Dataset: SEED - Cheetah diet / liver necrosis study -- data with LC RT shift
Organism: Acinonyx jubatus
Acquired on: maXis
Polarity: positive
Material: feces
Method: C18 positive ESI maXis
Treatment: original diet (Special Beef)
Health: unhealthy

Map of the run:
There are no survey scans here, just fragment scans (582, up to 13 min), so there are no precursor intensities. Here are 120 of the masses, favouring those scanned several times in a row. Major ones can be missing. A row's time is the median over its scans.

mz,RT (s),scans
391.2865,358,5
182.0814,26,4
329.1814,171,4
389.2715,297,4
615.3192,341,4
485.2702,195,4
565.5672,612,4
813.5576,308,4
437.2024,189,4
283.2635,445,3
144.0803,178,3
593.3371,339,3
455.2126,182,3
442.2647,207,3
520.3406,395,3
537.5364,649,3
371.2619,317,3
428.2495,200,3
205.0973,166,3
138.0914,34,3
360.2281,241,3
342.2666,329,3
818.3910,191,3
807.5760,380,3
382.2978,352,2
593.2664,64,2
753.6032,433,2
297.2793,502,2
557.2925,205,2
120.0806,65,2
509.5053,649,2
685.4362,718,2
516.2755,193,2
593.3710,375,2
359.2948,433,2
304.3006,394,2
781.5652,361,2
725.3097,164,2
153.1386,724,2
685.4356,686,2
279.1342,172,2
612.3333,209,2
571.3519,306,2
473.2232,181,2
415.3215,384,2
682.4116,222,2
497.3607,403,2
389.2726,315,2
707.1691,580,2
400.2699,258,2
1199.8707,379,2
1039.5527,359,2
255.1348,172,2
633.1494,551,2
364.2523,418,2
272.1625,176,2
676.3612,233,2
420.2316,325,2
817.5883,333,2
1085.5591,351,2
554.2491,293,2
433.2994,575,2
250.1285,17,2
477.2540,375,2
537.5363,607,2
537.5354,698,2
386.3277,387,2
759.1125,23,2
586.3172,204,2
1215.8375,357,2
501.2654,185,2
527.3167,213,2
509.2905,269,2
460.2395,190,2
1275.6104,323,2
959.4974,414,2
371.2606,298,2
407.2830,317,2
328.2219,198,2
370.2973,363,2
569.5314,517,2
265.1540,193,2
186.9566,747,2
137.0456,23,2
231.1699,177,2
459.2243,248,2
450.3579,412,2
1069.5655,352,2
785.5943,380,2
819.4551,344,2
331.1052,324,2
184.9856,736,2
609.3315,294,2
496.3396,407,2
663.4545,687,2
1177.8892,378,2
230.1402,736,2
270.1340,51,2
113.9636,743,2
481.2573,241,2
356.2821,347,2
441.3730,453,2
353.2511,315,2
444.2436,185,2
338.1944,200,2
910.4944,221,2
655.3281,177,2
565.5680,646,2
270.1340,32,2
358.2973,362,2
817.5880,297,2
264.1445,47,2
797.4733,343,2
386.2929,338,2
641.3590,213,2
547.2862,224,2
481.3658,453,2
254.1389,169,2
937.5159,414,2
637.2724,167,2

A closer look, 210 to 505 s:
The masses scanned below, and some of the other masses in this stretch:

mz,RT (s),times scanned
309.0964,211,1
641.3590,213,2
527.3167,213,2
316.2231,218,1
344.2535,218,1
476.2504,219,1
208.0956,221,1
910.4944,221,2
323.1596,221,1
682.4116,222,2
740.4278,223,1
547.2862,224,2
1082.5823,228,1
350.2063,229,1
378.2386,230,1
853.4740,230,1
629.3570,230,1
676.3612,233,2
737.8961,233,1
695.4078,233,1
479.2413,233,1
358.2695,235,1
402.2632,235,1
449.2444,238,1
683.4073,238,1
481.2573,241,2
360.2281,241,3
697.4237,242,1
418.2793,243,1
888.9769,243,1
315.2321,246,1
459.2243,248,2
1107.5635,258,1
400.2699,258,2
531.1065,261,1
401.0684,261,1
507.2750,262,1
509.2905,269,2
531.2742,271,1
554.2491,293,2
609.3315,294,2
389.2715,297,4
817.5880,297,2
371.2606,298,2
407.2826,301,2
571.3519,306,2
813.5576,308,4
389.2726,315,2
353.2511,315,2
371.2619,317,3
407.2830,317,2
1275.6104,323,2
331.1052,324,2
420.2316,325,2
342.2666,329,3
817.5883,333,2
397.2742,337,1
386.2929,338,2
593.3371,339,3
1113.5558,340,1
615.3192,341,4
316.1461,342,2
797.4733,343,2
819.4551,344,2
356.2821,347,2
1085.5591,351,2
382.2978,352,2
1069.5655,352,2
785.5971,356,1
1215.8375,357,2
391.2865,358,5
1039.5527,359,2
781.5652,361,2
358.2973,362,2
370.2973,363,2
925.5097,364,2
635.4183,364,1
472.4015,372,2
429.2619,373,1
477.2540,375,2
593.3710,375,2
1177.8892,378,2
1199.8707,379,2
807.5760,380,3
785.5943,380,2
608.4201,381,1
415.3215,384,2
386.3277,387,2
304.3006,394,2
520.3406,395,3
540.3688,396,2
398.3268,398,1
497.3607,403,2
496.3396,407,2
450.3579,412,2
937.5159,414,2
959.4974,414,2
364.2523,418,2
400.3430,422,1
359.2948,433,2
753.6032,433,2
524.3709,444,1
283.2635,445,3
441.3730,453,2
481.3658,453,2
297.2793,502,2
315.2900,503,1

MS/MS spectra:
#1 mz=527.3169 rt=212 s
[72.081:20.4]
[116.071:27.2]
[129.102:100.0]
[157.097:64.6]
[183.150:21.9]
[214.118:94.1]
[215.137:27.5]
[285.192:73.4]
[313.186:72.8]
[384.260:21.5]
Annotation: C24H43N6O7+; most likely C24H42N6O7 as [M+H]+. No structure assigned. Likely class: Polypeptides.
Possible structures for C24H42N6O7 [M+H]+ (probability): CC(C)C(NC(=O)CN)C(=O)NCC(=O)NC(C(=O)NC(C(=O)N1CCCC1C(=O)O)C(C)C)C(C)C (in silico) 0.15; other 0.85
Peaks: 72.081 C4H10N+; 116.071 C5H10NO2+; 129.102 C6H13N2O+; 157.097 C7H13N2O2+; 183.150 C10H19N2O+; 214.118 C9H16N3O3+; 285.192 C13H25N4O3+; 384.260 C18H34N5O4+

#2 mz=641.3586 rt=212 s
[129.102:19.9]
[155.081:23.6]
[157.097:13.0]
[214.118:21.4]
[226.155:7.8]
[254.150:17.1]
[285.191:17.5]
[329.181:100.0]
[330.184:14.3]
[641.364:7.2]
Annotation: [M+H]+ of C28H48N8O9; a weak lead is CC(C)C(NC(=O)CN)C(=O)NCC(=O)NC(C(=O)N1CCCC1C(=O)NCC(=O)NC(C(=O)NCC(=O)O)C(C)C)C(C)C or something close to it. Likely class: Polypeptides.
Peaks: 129.102 C6H13N2O+; 155.081 C7H11N2O2+; 157.097 C7H13N2O2+; 214.118 C9H16N3O3+; 226.155 C11H20N3O2+; 254.150 C12H20N3O3+; 641.364 precursor

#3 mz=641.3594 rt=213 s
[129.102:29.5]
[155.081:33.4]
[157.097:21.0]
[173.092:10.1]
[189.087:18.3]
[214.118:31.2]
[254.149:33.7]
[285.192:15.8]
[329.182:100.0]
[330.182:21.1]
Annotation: [M+H]+ of C28H48N8O9; a weak lead is CC(C)C(NC(=O)CN)C(=O)NCC(=O)NC(C(=O)N1CCCC1C(=O)NCC(=O)NC(C(=O)NCC(=O)O)C(C)C)C(C)C or something close to it. Likely class: Polypeptides.
Peaks: 129.102 C6H13N2O+; 155.081 C7H11N2O2+; 157.097 C7H13N2O2+; 173.092 C7H13N2O3+; 214.118 C9H16N3O3+; 254.149 C12H20N3O3+; 285.192 C13H25N4O3+; 330.182 C18H24N3O3+

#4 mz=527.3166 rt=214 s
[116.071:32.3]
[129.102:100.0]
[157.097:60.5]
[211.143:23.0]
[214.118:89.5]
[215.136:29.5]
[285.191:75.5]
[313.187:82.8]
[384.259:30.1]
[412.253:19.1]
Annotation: C24H43N6O7+; most likely C24H42N6O7 as [M+H]+. No structure assigned. Likely class: Polypeptides.
Possible structures for C24H42N6O7 [M+H]+ (probability): CC(C)C(NC(=O)CN)C(=O)NCC(=O)NC(C(=O)NC(C(=O)N1CCCC1C(=O)O)C(C)C)C(C)C (in silico) 0.15; other 0.85
Peaks: 116.071 C5H10NO2+; 129.102 C6H13N2O+; 157.097 C7H13N2O2+; 214.118 C9H16N3O3+; 313.187 C14H25N4O4+; 384.259 C18H34N5O4+; 412.253 C19H34N5O5+

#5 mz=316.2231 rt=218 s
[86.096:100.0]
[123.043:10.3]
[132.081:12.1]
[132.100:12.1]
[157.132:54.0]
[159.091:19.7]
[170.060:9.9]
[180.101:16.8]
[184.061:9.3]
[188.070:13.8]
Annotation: C15H30N3O4+; most likely C15H29N3O4 as [M+H]+. No structure assigned. This scan alone may not settle the call.
Possible structures for C15H29N3O4 [M+H]+ (probability): Leu-Ala-Leu, CC(C)CC(N)C(=O)NC(C)C(=O)NC(CC(C)C)C(=O)O 0.12; other 0.88
Peaks: 86.096 C5H12N+; 132.081 C9H10N+; 132.100 C6H14NO2+; 157.132 C8H17N2O+; 159.091 C10H11N2+; 170.060 C11H8NO+

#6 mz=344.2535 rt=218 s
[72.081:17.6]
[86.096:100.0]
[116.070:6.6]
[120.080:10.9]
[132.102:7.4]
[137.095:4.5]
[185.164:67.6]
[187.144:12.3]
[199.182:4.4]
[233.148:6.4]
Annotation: C17H34N3O4+; most likely C17H33N3O4 as [M+H]+. No structure assigned. Likely class: Polypeptides.
Possible structures for C17H33N3O4 [M+H]+ (probability): Val-Ile-Ile, CCC(C)C(NC(=O)C(NC(=O)C(N)C(C)C)C(C)CC)C(=O)O 0.06; Val-Ile-Leu, CCC(C)C(NC(=O)C(N)C(C)C)C(=O)NC(CC(C)C)C(=O)O 0.04; Val-Leu-Ile, CCC(C)C(NC(=O)C(CC(C)C)NC(=O)C(N)C(C)C)C(=O)O 0.03; other 0.87
Peaks: 72.081 C4H10N+; 86.096 C5H12N+; 116.070 C5H10NO2+; 120.080 C8H10N+; 132.102 C6H14NO2+; 137.095 C9H13O+; 185.164 C10H21N2O+; 187.144 C9H19N2O2+; 199.182 C11H23N2O+; 233.148 C10H21N2O4+

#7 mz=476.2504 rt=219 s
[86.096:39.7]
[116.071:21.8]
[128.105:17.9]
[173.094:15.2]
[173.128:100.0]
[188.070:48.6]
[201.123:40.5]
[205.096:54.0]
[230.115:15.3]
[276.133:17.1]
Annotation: C23H34N5O6+; most likely C23H33N5O6 as [M+H]+. No structure assigned. Likely class: Polypeptides. This scan alone may not settle the call.
Possible structures for C23H33N5O6 [M+H]+ (probability): CC(C)CC(NC(=O)C(N)CO)C(=O)NC(C)C(=O)NC(Cc1c[nH]c2ccccc12)C(=O)O (in silico) 0.07; CCC(C)C(NC(=O)C(N)CO)C(=O)NC(C)C(=O)NC(Cc1c[nH]c2ccccc12)C(=O)O (in silico) 0.03; other 0.90
Peaks: 86.096 C5H12N+; 116.071 C5H10NO2+; 173.094 C7H13N2O3+; 173.128 C8H17N2O2+; 188.070 C11H10NO2+; 201.123 C9H17N2O3+; 230.115 C9H16N3O4+

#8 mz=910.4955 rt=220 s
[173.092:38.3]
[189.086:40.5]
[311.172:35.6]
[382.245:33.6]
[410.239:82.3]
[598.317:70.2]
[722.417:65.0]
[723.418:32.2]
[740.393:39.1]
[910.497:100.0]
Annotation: No formula scored well. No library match.

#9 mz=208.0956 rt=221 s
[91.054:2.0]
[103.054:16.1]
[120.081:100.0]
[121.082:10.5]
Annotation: [M+H]+ of C11H13NO3, probably N-acetylphenylalanine, CC(=O)NC(Cc1ccccc1)C(=O)O. Likely class: Carboxylic acids and derivatives.
Possible structures for C11H13NO3 [M+H]+ (probability): N-acetylphenylalanine, CC(=O)NC(Cc1ccccc1)C(=O)O 0.90; other 0.10
Peaks: 103.054 C8H7+; 120.081 C8H10N+ phenylalanine immonium

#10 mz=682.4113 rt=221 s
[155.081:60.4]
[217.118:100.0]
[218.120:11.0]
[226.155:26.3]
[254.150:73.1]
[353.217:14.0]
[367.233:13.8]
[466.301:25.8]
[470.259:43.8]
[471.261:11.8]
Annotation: Tentative composition C32H56N7O9+.
Peaks: 155.081 C7H11N2O2+; 226.155 C11H20N3O2+; 254.150 C12H20N3O3+

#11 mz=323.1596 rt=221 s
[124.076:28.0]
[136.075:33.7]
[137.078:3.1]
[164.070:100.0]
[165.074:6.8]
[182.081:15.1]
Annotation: Tentative composition C16H23N2O5+.
Peaks: 124.076 C7H10NO+; 136.075 C8H10NO+; 164.070 C9H10NO2+; 182.081 C9H12NO3+

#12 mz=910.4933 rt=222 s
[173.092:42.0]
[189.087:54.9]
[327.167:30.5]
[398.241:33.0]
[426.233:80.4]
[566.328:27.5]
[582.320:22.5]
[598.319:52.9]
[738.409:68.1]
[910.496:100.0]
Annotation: No formula scored well. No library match.

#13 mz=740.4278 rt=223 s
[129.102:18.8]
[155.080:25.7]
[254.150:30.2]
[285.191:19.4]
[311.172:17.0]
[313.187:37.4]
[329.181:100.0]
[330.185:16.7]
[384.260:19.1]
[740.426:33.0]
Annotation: Tentative composition C34H58N7O11+. This ion alone may not settle the call.
Peaks: 129.102 C6H13N2O+; 254.150 C12H20N3O3+; 740.426 precursor

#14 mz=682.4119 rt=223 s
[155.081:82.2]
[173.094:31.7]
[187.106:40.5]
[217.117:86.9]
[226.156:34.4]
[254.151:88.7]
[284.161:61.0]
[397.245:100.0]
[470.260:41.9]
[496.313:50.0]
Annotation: Tentative composition C32H56N7O9+.
Peaks: 155.081 C7H11N2O2+; 173.094 C7H13N2O3+; 226.156 C11H20N3O2+; 254.151 C12H20N3O3+

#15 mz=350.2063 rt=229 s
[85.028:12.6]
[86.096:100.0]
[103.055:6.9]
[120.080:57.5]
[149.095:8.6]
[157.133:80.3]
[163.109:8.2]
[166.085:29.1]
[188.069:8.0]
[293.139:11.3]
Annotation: [M+H]+ of C18H27N3O4; a weak lead is Ile-Ala-Phe, CCC(C)C(N)C(=O)NC(C)C(=O)NC(Cc1ccccc1)C(=O)O or something close to it.
Peaks: 85.028 C4H5O2+; 86.096 C5H12N+; 103.055 C8H7+; 120.080 C8H10N+; 157.133 C8H17N2O+; 163.109 C6H15N2O3+; 166.085 C9H12NO2+; 188.069 C6H10N3O4+

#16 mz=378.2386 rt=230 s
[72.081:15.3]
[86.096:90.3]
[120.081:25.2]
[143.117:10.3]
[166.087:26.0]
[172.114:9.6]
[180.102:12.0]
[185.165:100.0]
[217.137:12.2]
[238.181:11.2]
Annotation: C20H32N3O4+; most likely C20H31N3O4 as [M+H]+. No structure assigned. Likely class: Polypeptides. This scan alone may not settle the call.
Possible structures for C20H31N3O4 [M+H]+ (probability): Val-Leu-Phe, CC(C)CC(NC(=O)C(N)C(C)C)C(=O)NC(Cc1ccccc1)C(=O)O 0.17; Val-Ile-Phe, CCC(C)C(NC(=O)C(N)C(C)C)C(=O)NC(Cc1ccccc1)C(=O)O 0.07; other 0.76
Peaks: 72.081 C4H10N+; 86.096 C5H12N+; 120.081 C8H10N+; 143.117 C7H15N2O+; 166.087 C9H12NO2+; 172.114 C12H14N+; 180.102 C10H14NO2+; 185.165 C10H21N2O+; 238.181 C14H24NO2+

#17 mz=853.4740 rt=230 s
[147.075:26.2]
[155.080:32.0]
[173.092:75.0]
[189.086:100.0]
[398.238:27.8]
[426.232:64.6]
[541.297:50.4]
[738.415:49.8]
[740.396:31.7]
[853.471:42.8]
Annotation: Small ions: 147.075 C5H11N2O3+. No formula scored well. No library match.

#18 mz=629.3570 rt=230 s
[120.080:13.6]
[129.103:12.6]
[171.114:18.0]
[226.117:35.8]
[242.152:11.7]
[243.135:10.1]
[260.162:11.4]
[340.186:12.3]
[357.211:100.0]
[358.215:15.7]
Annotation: No formula scored well. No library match.

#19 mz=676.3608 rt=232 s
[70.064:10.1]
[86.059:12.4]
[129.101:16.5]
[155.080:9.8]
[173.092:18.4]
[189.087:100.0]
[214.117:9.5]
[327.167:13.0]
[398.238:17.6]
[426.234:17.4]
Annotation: Tentative composition C32H50N7O9+. The call may need more than this one scan.
Peaks: 70.064 C4H8N+; 86.059 C4H8NO+; 129.101 C6H13N2O+; 173.092 C7H13N2O3+; 189.087 C7H13N2O4+

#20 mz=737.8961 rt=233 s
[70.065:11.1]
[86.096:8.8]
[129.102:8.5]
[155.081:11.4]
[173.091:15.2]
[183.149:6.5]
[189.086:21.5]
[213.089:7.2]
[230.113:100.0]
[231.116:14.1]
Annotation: Small ions: 86.096 C5H12N+, 70.065 C4H8N+. No formula scored well. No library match.

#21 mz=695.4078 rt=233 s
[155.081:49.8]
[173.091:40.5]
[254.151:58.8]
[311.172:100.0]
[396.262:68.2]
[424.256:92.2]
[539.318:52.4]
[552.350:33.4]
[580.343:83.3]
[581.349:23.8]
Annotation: Tentative composition C32H55N8O9+.
Peaks: 155.081 C7H11N2O2+; 254.151 C12H20N3O3+

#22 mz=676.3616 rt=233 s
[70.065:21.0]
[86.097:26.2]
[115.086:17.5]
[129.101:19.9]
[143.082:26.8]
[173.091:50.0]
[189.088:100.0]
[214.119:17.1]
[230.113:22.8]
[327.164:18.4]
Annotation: Small ions: 115.086 C5H11N2O+, 86.097 C5H12N+, 70.065 C4H8N+. Possible markers: 86.097 (leucine or isoleucine immonium), 70.065 (proline immonium). No formula scored well. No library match.

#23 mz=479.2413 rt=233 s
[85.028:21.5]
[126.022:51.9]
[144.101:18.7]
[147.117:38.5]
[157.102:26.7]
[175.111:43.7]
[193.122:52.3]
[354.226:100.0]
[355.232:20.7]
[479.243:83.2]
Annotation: Small ions: 157.102 C12H13+. No formula scored well. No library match.

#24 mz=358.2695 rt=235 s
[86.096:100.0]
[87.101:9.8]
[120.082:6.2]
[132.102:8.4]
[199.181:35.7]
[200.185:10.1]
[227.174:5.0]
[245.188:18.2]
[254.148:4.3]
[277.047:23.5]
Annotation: C18H36N3O4+; most likely C18H35N3O4 as [M+H]+. No structure assigned.
Possible structures for C18H35N3O4 [M+H]+ (probability): Leu-leu-leu, CC(C)CC(N)C(=O)NC(CC(C)C)C(=O)NC(CC(C)C)C(=O)O 0.15; Ile-Ile-Ile, CCC(C)C(N)C(=O)NC(C(=O)NC(C(=O)O)C(C)CC)C(C)CC 0.04; other 0.81
Peaks: 86.096 C5H12N+; 120.082 C8H10N+; 132.102 C6H14NO2+; 199.181 C11H23N2O+; 227.174 C12H23N2O2+

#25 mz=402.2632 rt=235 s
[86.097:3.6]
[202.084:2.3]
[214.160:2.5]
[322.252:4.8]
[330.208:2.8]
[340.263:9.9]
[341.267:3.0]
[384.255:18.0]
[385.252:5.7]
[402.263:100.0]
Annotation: C24H36NO4+; most likely C24H35NO4 as [M+H]+. No structure assigned. This scan alone may not settle the call.
Possible structures for C24H35NO4 [M+H]+ (probability): Aspochalasin D, CC1=CC2C=C(C)C(C)C3C(CC(C)C)N=C(O)C23C(=O)C=CC(O)C(O)CC1 0.05; Aspergillin PZ, CC1=CC2C3C(CC(=O)C24C(=O)NC(CC(C)C)C4C1C)C1OC3(C)CCC1O 0.03; Aspochalasin M, CC1=CC2C=C(C)C(C)C3C(CC(C)C)NC(=O)C23C(=O)CCC(O)C(=O)CC1 0.03; other 0.89
Peaks: 86.097 C5H12N+; 202.084 C12H12NO2+; 214.160 C15H20N+; 322.252 C23H32N+; 330.208 C20H28NO3+; 340.263 C23H34NO+; 384.255 C24H34NO3+; 402.263 precursor

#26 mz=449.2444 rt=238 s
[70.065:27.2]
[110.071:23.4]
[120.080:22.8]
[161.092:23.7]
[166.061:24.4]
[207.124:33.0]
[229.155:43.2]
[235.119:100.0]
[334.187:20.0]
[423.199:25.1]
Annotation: Reads as magnesium adduct ion (MgC17H37N4O8+).

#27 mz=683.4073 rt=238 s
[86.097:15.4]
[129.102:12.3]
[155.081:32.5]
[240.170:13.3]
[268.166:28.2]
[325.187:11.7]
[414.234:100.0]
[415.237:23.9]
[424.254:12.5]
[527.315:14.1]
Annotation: C31H55N8O9+; most likely C31H54N8O9 as [M+H]+. No structure assigned. Likely class: Polypeptides.
Peaks: 86.097 C5H12N+; 129.102 C6H13N2O+; 155.081 C7H11N2O2+; 268.166 C13H22N3O3+

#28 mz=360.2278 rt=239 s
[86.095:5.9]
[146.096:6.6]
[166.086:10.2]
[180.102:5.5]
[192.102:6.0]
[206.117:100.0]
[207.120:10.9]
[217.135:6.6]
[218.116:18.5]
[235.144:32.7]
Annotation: Tentative composition C20H30N3O3+.
Peaks: 86.095 C5H12N+; 146.096 C10H12N+; 166.086 C9H12NO2+; 180.102 C10H14NO2+; 192.102 C11H14NO2+; 206.117 C12H16NO2+; 217.135 C13H17N2O+; 218.116 C13H16NO2+; 235.144 C13H19N2O2+

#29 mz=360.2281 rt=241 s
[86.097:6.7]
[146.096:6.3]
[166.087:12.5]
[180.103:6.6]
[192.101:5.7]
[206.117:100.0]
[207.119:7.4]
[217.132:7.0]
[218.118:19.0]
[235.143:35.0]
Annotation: Tentative composition C20H30N3O3+.
Peaks: 86.097 C5H12N+; 146.096 C10H12N+; 166.087 C9H12NO2+; 180.103 C10H14NO2+; 192.101 C11H14NO2+; 206.117 C12H16NO2+; 217.132 C13H17N2O+; 218.118 C13H16NO2+; 235.143 C13H19N2O2+

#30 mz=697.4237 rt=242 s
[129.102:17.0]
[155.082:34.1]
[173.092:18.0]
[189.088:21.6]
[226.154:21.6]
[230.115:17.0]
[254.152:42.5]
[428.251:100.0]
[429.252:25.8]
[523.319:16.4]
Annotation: Tentative composition C32H57N8O9+.
Peaks: 129.102 C6H13N2O+; 155.082 C7H11N2O2+; 173.092 C7H13N2O3+

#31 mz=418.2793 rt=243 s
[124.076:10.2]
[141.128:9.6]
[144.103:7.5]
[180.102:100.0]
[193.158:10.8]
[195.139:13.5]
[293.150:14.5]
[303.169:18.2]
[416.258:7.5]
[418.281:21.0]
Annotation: C21H40NO7+; most likely C21H39NO7 as [M+H]+. No structure assigned. This scan alone may not settle the call.
Peaks: 124.076 C7H10NO+; 141.128 C9H17O+; 144.103 C7H14NO2+; 180.102 C10H14NO2+; 193.158 C13H21O+; 195.139 C12H19O2+; 418.281 precursor

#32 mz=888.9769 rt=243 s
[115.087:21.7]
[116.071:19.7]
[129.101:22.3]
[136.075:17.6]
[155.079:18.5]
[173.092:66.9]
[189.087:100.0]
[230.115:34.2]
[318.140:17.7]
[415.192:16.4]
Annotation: Small ions: 116.071 C5H10NO2+, 115.087 C5H11N2O+. No formula scored well. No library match.

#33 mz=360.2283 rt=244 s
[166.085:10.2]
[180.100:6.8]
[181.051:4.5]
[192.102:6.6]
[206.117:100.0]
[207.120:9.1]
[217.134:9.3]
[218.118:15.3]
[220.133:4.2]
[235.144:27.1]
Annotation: Tentative composition C20H30N3O3+.
Peaks: 166.085 C9H12NO2+; 180.100 C10H14NO2+; 192.102 C11H14NO2+; 206.117 C12H16NO2+; 217.134 C13H17N2O+; 218.118 C13H16NO2+; 220.133 C13H18NO2+; 235.144 C13H19N2O2+

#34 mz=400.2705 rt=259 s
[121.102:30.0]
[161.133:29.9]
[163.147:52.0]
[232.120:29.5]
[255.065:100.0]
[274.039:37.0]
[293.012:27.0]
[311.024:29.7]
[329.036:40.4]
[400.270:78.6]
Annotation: Ion formula C21H38NO6+; adduct and structure open. This scan alone may not settle the call.
Peaks: 121.102 C9H13+; 161.133 C12H17+; 163.147 C12H19+; 232.120 C10H18NO5+; 400.270 precursor

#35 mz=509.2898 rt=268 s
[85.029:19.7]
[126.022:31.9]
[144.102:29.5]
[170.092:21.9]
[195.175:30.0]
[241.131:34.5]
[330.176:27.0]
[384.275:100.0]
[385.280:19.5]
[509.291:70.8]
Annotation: C23H45N2O8S+; most likely C23H44N2O8S as [M+H]+. No structure assigned. This scan alone may not settle the call.
Possible structures for C23H44N2O8S [M+H]+ (probability): C[N+](C)(C)CC(CC(=O)[O-])OC(=O)CCCCCCCCCCCCC(=O)NCCS(=O)(=O)O (in silico) 0.17; other 0.83
Peaks: 85.029 C4H5O2+; 126.022 C2H8NO3S+; 144.102 C7H14NO2+; 195.175 C13H23O+; 330.176 C16H28NO4S+; 384.275 C21H38NO5+; 509.291 precursor

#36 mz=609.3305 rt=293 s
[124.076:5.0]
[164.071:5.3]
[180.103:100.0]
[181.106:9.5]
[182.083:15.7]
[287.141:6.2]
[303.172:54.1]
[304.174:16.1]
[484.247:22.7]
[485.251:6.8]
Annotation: C33H45N4O7+; most likely C33H44N4O7 as [M+H]+. No structure assigned. Likely class: Tetrapyrroles and derivatives.
Peaks: 124.076 C7H10NO+; 164.071 C9H10NO2+; 180.103 C10H14NO2+

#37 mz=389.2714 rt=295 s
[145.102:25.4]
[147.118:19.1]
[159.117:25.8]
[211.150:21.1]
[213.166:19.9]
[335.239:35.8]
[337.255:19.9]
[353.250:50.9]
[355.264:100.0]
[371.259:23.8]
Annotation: Ion formula C24H37O4+; adduct and structure open. Likely class: Steroids and steroid derivatives.
Peaks: 145.102 C11H13+; 147.118 C11H15+; 159.117 C12H15+; 211.150 C16H19+; 213.166 C16H21+; 335.239 C24H31O+; 353.250 C24H33O2+; 371.259 C24H35O3+

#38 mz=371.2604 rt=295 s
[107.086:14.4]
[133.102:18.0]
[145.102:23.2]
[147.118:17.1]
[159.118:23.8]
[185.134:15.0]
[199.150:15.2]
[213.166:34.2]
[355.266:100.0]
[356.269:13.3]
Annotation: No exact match. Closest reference: 1,3,12-Trihydroxycholan-24-oic acid, CC(CCC(=O)O)C1CCC2C3CCC4CC(O)CC(O)C4(C)C3CC(O)C12C ([M+H-2H2O]+ 373.2737), shifted by -2.0157 (-H2). That gives C24H35O3+.
Peaks: 107.086 C8H11+; 133.102 C10H13+; 145.102 C11H13+; 147.118 C11H15+; 159.118 C12H15+; 185.134 C14H17+; 199.150 C15H19+; 213.166 C16H21+

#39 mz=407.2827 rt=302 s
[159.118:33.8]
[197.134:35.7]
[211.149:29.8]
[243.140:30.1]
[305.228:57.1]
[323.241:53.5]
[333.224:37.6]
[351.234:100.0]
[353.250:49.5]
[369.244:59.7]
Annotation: Ion formula C24H39O5+; adduct and structure open. Likely class: Steroids and steroid derivatives.
Peaks: 159.118 C12H15+; 197.134 C15H17+; 211.149 C16H19+; 305.228 C23H29+; 353.250 C24H33O2+

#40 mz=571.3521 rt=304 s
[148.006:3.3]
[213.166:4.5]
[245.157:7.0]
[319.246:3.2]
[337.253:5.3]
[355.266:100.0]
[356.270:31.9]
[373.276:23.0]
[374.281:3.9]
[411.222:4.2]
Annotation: Ion formula C30H51O10+; adduct and structure open.

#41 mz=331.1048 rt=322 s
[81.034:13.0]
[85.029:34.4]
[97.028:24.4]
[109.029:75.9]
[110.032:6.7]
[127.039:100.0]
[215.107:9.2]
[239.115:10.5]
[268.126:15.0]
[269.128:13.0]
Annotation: Tentative composition C14H19O9+.
Peaks: 81.034 C5H5O+; 85.029 C4H5O2+; 97.028 C5H5O2+; 109.029 C6H5O2+; 127.039 C6H7O3+

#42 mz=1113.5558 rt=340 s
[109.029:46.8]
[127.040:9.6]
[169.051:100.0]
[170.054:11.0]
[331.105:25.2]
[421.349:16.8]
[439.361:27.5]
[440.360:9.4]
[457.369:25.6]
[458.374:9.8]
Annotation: Tentative composition C53H86NaO23+. This ion alone may not settle the call.
Peaks: 109.029 C6H5O2+; 127.040 C6H7O3+; 169.051 C8H9O4+; 331.105 C14H19O9+; 439.361 C30H47O2+

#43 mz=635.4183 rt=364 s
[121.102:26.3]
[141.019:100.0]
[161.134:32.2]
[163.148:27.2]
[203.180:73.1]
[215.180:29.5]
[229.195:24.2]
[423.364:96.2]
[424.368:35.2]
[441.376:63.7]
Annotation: C36H59O9+; most likely C36H58O9 as [M+H]+. No structure assigned.
Possible structures for C36H58O9 [M+H]+ (probability): soyasapogenol B 3-O-beta-glucuronide, CC1(C)CC(O)C2(C)CCC3(C)C(=CCC4C5(C)CCC(OC6OC(C(=O)O)C(O)C(O)C6O)C(C)(CO)C5CCC43C)C2C1 0.17; other 0.83
Peaks: 121.102 C9H13+; 141.019 C6H5O4+; 161.134 C12H17+; 163.148 C12H19+; 203.180 C15H23+; 215.180 C16H23+; 229.195 C17H25+; 423.364 C30H47O+; 441.376 C30H49O2+

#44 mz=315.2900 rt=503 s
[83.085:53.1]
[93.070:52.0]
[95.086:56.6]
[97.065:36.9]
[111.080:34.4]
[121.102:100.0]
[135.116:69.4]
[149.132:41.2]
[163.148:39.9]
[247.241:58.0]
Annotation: C19H39O3+; most likely C19H38O3 as [M+H]+. No structure assigned. Likely class: Fatty Acyls.
Peaks: 83.085 C6H11+; 93.070 C7H9+; 95.086 C7H11+; 97.065 C6H9O+; 111.080 C7H11O+; 121.102 C9H13+; 135.116 C10H15+; 149.132 C11H17+; 163.148 C12H19+; 247.241 C18H31+

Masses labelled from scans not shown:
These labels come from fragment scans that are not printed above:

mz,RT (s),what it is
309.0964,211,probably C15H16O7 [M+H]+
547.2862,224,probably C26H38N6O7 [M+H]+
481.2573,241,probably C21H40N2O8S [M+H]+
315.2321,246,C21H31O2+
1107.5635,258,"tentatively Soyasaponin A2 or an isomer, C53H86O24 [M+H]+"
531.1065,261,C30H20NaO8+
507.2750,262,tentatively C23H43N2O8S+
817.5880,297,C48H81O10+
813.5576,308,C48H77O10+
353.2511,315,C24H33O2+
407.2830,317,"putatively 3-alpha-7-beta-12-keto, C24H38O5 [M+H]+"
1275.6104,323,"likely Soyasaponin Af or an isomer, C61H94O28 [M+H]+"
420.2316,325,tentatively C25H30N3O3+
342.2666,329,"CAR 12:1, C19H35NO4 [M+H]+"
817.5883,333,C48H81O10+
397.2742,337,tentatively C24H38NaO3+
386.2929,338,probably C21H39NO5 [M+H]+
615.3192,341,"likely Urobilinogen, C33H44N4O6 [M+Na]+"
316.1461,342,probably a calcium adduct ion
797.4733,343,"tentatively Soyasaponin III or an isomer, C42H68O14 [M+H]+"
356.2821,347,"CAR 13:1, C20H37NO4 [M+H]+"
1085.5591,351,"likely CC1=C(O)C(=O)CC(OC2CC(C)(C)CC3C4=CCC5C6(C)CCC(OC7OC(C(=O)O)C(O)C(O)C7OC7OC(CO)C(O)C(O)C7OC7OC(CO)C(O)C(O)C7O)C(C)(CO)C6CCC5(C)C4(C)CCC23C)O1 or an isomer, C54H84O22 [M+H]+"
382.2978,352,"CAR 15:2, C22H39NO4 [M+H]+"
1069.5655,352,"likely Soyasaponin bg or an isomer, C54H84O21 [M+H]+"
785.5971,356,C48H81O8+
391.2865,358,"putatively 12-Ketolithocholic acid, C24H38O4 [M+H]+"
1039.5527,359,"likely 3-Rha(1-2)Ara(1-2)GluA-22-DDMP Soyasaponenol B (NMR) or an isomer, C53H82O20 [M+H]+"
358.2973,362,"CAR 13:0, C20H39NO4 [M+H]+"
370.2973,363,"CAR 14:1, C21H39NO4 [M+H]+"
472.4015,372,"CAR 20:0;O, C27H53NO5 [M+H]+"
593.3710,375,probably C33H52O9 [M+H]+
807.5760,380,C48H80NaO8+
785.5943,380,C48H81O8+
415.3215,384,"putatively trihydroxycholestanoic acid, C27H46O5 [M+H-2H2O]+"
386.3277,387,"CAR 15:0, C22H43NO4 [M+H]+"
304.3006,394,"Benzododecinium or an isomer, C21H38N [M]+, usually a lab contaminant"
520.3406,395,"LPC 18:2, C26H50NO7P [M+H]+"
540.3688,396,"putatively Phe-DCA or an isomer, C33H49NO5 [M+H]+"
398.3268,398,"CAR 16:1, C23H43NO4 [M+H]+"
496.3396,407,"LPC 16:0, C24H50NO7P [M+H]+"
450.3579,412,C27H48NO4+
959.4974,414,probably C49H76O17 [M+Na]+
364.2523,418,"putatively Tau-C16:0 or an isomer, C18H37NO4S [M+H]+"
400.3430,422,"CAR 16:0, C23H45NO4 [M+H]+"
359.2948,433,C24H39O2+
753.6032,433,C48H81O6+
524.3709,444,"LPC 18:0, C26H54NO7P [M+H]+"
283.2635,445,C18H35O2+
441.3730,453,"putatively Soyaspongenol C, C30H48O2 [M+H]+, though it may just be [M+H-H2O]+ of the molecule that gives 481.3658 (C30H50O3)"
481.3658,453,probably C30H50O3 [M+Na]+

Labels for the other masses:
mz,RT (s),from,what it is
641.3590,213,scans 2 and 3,"tentatively CC(C)C(NC(=O)CN)C(=O)NCC(=O)NC(C(=O)N1CCCC1C(=O)NCC(=O)NC(C(=O)NCC(=O)O)C(C)C)C(C)C or an isomer, C28H48N8O9 [M+H]+"
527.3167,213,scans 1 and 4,probably C24H42N6O7 [M+H]+
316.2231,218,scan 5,probably C15H29N3O4 [M+H]+
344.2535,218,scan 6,probably C17H33N3O4 [M+H]+
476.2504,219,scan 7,probably C23H33N5O6 [M+H]+
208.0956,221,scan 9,"likely N-acetylphenylalanine, C11H13NO3 [M+H]+"
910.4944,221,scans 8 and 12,unknown
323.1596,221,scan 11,tentatively C16H23N2O5+
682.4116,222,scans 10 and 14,tentatively C32H56N7O9+
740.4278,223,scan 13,tentatively C34H58N7O11+
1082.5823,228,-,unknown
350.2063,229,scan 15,"tentatively Ile-Ala-Phe or an isomer, C18H27N3O4 [M+H]+"
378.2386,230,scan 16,probably C20H31N3O4 [M+H]+
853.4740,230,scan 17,unknown
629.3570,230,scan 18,unknown
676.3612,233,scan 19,tentatively C32H50N7O9+
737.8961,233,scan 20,unknown
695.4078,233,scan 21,tentatively C32H55N8O9+
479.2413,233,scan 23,unknown
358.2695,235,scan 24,probably C18H35N3O4 [M+H]+
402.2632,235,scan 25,probably C24H35NO4 [M+H]+
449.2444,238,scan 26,probably a magnesium adduct ion
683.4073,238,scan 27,probably C31H54N8O9 [M+H]+
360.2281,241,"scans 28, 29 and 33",tentatively C20H30N3O3+
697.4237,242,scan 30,tentatively C32H57N8O9+
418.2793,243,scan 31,probably C21H39NO7 [M+H]+
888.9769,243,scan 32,unknown
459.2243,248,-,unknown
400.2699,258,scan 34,probably C21H38NO6+
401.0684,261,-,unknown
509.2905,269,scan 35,probably C23H44N2O8S [M+H]+
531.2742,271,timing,probably [M+Na]+ of the molecule that gives 509.2905 (C23H44N2O8S)
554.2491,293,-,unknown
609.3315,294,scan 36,probably C33H44N4O7 [M+H]+
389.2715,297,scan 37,C24H37O4+
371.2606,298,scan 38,C24H35O3+
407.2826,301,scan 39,C24H39O5+
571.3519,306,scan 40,probably C30H51O10+
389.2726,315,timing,probably [M+H-H2O]+ of the molecule that gives 407.2830 (putatively 3-alpha-7-beta-12-keto)
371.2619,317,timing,probably [M+H-2H2O]+ of the molecule that gives 407.2830 (putatively 3-alpha-7-beta-12-keto)
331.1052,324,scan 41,tentatively C14H19O9+
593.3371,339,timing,probably [M+H]+ of the molecule that gives 615.3192 (likely Urobilinogen)
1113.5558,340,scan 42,tentatively C53H86NaO23+
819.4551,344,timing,probably [M+Na]+ of the molecule that gives 797.4733 (tentatively Soyasaponin III or an isomer)
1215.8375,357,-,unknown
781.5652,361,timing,probably [2M+H]+ of the molecule that gives 391.2865 (putatively 12-Ketolithocholic acid)
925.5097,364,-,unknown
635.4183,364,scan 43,probably C36H58O9 [M+H]+
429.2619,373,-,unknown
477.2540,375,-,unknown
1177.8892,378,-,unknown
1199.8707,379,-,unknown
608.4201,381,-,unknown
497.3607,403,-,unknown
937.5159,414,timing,probably [M+H]+ of the molecule that gives 959.4974 (C49H76O17)
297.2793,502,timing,probably [M+H-H2O]+ of the molecule that gives 315.2900 (C19H38O3)
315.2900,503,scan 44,probably C19H38O3 [M+H]+

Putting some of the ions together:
- At 269 s, 2 masses probably come from one molecule, C23H44N2O8S: 509.2905 [M+H]+ and 531.2742 [M+Na]+.
- At 317 s, 3 masses probably come from one molecule, putatively 3-alpha-7-beta-12-keto (C24H38O5): 407.2830 [M+H]+, 389.2726 [M+H-H2O]+ and 371.2619 [M+H-2H2O]+.
- At 341 s, 2 masses probably come from one molecule, likely Urobilinogen (C33H44N4O6): 615.3192 [M+Na]+ and 593.3371 [M+H]+.
- At 343 s, 2 masses probably come from one molecule, tentatively Soyasaponin III or an isomer (C42H68O14): 797.4733 [M+H]+ and 819.4551 [M+Na]+.
- At 358 s, 2 masses probably come from one molecule, putatively 12-Ketolithocholic acid (C24H38O4): 391.2865 [M+H]+ and 781.5652 [2M+H]+.
- At 414 s, 2 masses probably come from one molecule, C49H76O17: 959.4974 [M+Na]+ and 937.5159 [M+H]+.
- At 503 s, 2 masses probably come from one molecule, C19H38O3: 315.2900 [M+H]+ and 297.2793 [M+H-H2O]+.